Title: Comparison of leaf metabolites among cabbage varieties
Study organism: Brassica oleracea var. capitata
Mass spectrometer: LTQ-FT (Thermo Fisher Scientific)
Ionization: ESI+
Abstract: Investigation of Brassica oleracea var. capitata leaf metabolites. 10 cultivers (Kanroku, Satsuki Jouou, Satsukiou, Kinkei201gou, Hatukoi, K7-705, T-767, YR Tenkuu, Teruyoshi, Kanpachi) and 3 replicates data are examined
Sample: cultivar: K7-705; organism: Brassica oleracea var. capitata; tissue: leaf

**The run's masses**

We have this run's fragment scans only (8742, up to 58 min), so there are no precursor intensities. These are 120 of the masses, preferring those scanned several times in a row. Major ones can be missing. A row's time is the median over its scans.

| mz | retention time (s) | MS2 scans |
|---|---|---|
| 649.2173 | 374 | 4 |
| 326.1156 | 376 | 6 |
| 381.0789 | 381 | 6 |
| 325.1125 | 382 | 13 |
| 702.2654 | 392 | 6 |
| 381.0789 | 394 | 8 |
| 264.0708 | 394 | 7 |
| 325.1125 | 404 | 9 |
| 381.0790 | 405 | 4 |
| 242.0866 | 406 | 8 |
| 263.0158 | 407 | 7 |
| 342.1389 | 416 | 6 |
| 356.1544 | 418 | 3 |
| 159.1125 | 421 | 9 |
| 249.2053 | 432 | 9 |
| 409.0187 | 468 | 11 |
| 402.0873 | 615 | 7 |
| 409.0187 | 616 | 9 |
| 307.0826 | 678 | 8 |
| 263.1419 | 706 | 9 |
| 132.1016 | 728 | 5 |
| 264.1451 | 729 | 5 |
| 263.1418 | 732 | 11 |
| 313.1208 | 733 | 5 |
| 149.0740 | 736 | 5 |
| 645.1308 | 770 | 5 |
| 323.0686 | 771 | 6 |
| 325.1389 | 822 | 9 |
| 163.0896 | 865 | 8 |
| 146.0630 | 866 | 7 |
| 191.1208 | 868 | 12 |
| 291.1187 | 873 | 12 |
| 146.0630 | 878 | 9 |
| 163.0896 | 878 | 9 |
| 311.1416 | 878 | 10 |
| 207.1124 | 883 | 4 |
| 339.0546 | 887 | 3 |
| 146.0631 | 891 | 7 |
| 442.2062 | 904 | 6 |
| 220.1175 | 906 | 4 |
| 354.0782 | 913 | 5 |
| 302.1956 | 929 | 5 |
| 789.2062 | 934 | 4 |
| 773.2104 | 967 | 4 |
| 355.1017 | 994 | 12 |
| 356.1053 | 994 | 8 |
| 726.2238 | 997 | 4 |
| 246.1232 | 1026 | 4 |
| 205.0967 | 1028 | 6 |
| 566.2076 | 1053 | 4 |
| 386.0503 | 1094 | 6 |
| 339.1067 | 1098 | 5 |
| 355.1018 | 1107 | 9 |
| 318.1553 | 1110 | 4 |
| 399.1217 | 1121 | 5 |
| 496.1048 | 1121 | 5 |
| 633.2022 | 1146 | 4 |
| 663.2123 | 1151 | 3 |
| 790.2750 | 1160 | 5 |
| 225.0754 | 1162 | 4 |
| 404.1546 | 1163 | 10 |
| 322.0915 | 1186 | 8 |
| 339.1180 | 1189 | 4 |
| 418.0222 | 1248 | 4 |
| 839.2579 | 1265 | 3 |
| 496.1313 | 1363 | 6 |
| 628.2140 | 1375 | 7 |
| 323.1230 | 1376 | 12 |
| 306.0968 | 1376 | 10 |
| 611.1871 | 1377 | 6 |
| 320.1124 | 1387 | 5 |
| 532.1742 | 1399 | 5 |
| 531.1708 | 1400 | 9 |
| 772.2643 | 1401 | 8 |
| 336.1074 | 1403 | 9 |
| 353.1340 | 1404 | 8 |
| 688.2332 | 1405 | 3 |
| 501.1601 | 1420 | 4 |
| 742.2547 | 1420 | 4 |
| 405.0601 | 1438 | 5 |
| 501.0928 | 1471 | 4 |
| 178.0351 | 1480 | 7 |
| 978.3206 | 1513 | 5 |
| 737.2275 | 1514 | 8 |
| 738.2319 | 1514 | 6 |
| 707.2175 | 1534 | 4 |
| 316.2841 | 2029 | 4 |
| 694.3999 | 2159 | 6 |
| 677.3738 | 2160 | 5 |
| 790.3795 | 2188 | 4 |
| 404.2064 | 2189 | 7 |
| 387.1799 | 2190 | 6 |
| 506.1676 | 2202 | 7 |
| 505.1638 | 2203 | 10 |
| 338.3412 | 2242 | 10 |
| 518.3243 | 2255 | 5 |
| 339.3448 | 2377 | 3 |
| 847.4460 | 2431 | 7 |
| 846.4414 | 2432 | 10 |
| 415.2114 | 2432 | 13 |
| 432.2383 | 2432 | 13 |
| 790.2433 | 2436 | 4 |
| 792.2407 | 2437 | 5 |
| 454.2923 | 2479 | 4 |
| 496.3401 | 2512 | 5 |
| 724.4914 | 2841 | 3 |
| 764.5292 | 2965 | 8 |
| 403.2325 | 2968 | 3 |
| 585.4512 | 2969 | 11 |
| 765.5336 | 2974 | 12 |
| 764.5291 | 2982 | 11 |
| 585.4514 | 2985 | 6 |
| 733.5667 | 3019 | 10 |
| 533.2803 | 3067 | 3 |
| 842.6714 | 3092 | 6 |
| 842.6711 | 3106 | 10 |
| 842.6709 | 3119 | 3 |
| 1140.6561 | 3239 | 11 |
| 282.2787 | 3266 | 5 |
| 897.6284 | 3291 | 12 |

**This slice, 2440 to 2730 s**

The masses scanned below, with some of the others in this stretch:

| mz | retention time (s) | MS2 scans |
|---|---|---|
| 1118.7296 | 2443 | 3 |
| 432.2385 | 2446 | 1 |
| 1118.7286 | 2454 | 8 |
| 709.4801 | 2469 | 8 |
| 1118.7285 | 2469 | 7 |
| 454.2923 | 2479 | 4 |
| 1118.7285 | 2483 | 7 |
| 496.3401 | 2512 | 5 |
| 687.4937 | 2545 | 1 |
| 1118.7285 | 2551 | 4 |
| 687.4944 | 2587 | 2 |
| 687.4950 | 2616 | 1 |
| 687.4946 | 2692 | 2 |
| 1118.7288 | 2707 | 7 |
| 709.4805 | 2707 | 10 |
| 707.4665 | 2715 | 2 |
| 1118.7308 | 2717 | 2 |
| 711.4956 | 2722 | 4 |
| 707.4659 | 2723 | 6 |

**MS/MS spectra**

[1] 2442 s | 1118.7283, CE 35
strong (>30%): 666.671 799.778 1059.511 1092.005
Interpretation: Ion formula probably C60H96N9O11+. Another ion of the same compound would help confirm this. Much of the strong signal is not assigned to this ion.

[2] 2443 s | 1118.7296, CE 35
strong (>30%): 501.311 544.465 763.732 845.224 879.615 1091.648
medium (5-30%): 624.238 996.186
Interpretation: Ion formula probably C60H96N9O11+. Another ion of the same compound would help confirm this.

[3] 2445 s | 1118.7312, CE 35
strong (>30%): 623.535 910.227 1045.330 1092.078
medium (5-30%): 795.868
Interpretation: Ion formula probably C60H96N9O11+. Another ion of the same compound would help confirm this. Much of the strong signal is not assigned to this ion.

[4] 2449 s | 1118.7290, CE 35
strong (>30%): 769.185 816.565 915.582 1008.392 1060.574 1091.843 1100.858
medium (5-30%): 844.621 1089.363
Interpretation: Ion formula probably C60H96N9O11+. Another ion of the same compound would help confirm this. Much of the strong signal is not assigned to this ion.

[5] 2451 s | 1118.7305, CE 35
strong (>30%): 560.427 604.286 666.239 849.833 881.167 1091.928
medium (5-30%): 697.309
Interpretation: Ion formula probably C60H96N9O11+. Another ion of the same compound would help confirm this. Much of the strong signal is not assigned to this ion.

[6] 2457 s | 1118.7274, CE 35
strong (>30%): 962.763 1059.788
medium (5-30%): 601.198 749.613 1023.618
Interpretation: Ion formula probably C60H96N9O11+. Another ion of the same compound would help confirm this. Confidence 0.74.
Peak formulas, by exact mass:
- 1023.618 C57H83N8O9+

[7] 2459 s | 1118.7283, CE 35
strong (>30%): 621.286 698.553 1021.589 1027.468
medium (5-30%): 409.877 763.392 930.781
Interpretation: Ion formula probably C60H96N9O11+. Another ion of the same compound would help confirm this. Confidence 0.71.

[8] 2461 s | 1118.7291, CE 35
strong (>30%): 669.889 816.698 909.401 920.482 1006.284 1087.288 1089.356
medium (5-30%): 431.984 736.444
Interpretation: Ion formula probably C60H96N9O11+. Another ion of the same compound would help confirm this. Much of the strong signal is not assigned to this ion.

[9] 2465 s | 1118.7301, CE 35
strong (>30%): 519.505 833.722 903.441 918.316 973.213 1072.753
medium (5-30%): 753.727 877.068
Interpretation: Ion formula probably C60H96N9O11+. Another ion of the same compound would help confirm this. Much of the strong signal is not assigned to this ion.

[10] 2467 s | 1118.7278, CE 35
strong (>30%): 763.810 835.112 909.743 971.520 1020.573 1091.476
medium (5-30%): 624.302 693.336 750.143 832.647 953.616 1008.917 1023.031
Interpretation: Ion formula probably C60H96N9O11+. Another ion of the same compound would help confirm this. Much of the strong signal is not assigned to this ion.

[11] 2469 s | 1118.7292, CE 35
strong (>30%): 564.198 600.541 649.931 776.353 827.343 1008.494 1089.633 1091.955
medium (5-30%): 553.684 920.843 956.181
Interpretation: Ion formula probably C60H96N9O11+. Another ion of the same compound would help confirm this. Much of the strong signal is not assigned to this ion.

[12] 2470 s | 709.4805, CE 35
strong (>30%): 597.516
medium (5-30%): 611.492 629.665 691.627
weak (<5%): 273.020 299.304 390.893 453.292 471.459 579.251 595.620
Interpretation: Ion formula probably C38H71NaO8P+. Much of the strong signal is not assigned to this ion.

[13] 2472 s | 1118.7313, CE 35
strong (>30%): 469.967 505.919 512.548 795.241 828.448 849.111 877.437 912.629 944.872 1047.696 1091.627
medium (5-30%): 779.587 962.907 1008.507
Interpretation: Ion formula probably C60H96N9O11+. Another ion of the same compound would help confirm this. Much of the strong signal is not assigned to this ion.

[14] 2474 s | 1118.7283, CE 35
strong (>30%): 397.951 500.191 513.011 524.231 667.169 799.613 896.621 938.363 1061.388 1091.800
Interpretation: Ion formula probably C60H96N9O11+. Another ion of the same compound would help confirm this. Much of the strong signal is not assigned to this ion.

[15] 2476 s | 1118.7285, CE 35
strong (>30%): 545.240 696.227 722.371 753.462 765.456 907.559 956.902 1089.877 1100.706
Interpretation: Ion formula probably C60H96N9O11+. Another ion of the same compound would help confirm this. Much of the strong signal is not assigned to this ion.

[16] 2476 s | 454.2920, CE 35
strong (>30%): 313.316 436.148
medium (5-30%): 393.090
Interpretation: Ion formula probably C21H45NO7P+. A better scan would help confirm this. Much of the strong signal is not assigned to this ion.

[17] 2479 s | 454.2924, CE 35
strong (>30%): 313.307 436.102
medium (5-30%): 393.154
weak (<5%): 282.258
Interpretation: Ion formula probably C21H45NO7P+. A better scan would help confirm this. Much of the strong signal is not assigned to this ion.

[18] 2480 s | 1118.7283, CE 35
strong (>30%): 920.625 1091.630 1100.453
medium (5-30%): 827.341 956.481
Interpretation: Ion formula probably C60H96N9O11+. Another ion of the same compound would help confirm this. Much of the strong signal is not assigned to this ion.

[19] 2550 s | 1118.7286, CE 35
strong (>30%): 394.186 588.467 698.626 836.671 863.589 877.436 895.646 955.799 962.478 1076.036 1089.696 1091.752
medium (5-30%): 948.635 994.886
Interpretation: Ion formula probably C60H96N9O11+. Another ion of the same compound would help confirm this. Much of the strong signal is not assigned to this ion.

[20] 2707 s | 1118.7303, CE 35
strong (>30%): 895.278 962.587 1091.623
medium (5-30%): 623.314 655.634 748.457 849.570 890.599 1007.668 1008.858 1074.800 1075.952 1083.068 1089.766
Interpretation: Ion formula probably C60H96N9O11+. Another ion of the same compound would help confirm this. Confidence 0.77.

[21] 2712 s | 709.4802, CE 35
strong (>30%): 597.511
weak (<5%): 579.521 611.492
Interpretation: Ion formula probably C38H71NaO8P+.

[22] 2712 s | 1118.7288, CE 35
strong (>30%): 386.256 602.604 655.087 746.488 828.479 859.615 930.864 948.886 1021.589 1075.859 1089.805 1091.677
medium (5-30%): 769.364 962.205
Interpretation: Ion formula probably C60H96N9O11+. Another ion of the same compound would help confirm this. Much of the strong signal is not assigned to this ion.

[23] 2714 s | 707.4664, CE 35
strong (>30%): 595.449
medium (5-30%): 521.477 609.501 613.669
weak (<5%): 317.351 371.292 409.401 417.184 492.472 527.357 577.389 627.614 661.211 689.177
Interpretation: A weak lead: PA 35:3, C38H69O8P, [M+Na]+. Another ion of the same compound would help confirm this. Confidence 0.65.

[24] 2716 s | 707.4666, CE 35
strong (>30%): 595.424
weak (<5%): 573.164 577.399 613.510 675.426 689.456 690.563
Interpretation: A weak lead: PA 35:3, C38H69O8P, [M+Na]+. Another ion of the same compound would help confirm this. Confidence 0.66.

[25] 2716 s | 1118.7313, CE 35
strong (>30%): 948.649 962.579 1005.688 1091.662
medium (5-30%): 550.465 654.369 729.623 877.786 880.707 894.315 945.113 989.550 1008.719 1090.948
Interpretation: Ion formula probably C60H96N9O11+. Another ion of the same compound would help confirm this.

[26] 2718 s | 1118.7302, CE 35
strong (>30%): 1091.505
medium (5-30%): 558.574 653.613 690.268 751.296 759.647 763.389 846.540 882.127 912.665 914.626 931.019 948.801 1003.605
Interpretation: Ion formula probably C60H96N9O11+. Another ion of the same compound would help confirm this. Much of the strong signal is not assigned to this ion.

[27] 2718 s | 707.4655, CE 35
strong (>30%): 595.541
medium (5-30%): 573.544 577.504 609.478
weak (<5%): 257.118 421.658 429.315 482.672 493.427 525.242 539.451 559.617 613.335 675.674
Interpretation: Ion formula probably C38H69NaO8P+. Another ion of the same compound would help confirm this. Much of the strong signal is not assigned to this ion.

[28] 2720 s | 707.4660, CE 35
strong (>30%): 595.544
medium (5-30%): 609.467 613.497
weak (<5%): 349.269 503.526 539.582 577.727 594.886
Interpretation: Ion formula probably C38H69NaO8P+. Another ion of the same compound would help confirm this. Much of the strong signal is not assigned to this ion.

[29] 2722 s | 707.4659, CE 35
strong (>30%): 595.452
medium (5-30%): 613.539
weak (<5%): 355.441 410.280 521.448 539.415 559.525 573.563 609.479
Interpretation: Ion formula probably C38H69NaO8P+. Another ion of the same compound would help confirm this.

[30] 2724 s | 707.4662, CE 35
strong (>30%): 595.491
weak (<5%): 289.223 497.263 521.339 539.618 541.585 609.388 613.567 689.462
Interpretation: Ion formula probably C38H69NaO8P+. Another ion of the same compound would help confirm this.

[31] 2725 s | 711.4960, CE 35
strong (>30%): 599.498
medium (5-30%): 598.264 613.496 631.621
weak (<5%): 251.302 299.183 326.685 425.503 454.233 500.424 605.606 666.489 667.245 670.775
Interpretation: Ion formula probably C40H72O8P+. Confidence 0.53.
Peak formulas, by exact mass:
- 613.496 C36H70O5P+
Possible structures for C40H71O8P [M+H]+ (probability):
- CCCCCC=CCC=CCCCCCCCC(=O)OCC(COP(=O)(O)OC)OC(=O)CCCCCCCC=CCC=CCCCCC, p=0.14
- CCC=CCC=CCC=CCCCCCCCCCC(=O)OC(COC(=O)CCCCCCCC=CCCCCCC)COP(=O)(O)OC, p=0.06
- CCC=CCC=CCC=CCCCCCCCC(=O)OC(COC(=O)CCCCCCCC=CCCCCCCCC)COP(=O)(O)OC, p=0.06
- CCC=CCC=CCC=CCCCCCC(=O)OC(COC(=O)CCCCCCCCCC=CCCCCCCCC)COP(=O)(O)OC, p=0.06
- CCCCC=CCCCCCCCC(=O)OCC(COP(=O)(O)OC)OC(=O)CCCCCCCCC=CCC=CCC=CCCCCC, p=0.05
- other, p=0.63

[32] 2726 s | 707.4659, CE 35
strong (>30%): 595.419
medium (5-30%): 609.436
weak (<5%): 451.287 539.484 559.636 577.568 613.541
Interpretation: Ion formula probably C38H69NaO8P+. Another ion of the same compound would help confirm this.

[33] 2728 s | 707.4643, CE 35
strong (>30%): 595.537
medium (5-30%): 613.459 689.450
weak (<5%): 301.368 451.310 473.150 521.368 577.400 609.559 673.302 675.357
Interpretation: Ion formula probably C38H69NaO8P+. Another ion of the same compound would help confirm this. Much of the strong signal is not assigned to this ion.

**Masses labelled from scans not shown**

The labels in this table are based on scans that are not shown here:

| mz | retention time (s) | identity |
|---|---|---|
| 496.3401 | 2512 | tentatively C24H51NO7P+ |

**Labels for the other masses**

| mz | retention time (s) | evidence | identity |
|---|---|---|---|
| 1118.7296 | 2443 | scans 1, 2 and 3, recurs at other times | tentatively C60H96N9O11+ (the spectrum may be mixed) (perhaps background, or a peak's tail) |
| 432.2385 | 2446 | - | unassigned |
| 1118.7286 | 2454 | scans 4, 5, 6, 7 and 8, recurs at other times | tentatively C60H96N9O11+ (the spectrum may be mixed) (perhaps background, or a peak's tail) |
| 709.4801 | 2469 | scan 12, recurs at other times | tentatively C38H71NaO8P+ (the spectrum may be mixed) (perhaps background, or a peak's tail) |
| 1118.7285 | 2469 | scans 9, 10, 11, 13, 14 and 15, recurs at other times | tentatively C60H96N9O11+ (the spectrum may be mixed) (perhaps background, or a peak's tail) |
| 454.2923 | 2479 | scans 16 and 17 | tentatively C21H45NO7P+ (the spectrum may be mixed) |
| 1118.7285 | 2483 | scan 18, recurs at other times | tentatively C60H96N9O11+ (the spectrum may be mixed) (perhaps background, or a peak's tail) |
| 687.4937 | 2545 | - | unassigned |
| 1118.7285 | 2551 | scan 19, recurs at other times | tentatively C60H96N9O11+ (the spectrum may be mixed) (perhaps background, or a peak's tail) |
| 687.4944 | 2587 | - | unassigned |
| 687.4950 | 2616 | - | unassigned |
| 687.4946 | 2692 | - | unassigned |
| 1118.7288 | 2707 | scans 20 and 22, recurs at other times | tentatively C60H96N9O11+ (perhaps background, or a peak's tail) |
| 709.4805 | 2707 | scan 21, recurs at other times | tentatively C38H71NaO8P+ (perhaps background, or a peak's tail) |
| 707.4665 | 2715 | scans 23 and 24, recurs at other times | tentatively PA 35:3, C38H69O8P [M+Na]+ (perhaps background, or a peak's tail) |
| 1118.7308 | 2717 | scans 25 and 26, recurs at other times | tentatively C60H96N9O11+ (perhaps background, or a peak's tail) |
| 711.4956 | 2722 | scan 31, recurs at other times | tentatively C40H72O8P+ (perhaps background, or a peak's tail) |
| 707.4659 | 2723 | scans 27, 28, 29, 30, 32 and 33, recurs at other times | tentatively C38H69NaO8P+ (the spectrum may be mixed) (perhaps background, or a peak's tail) |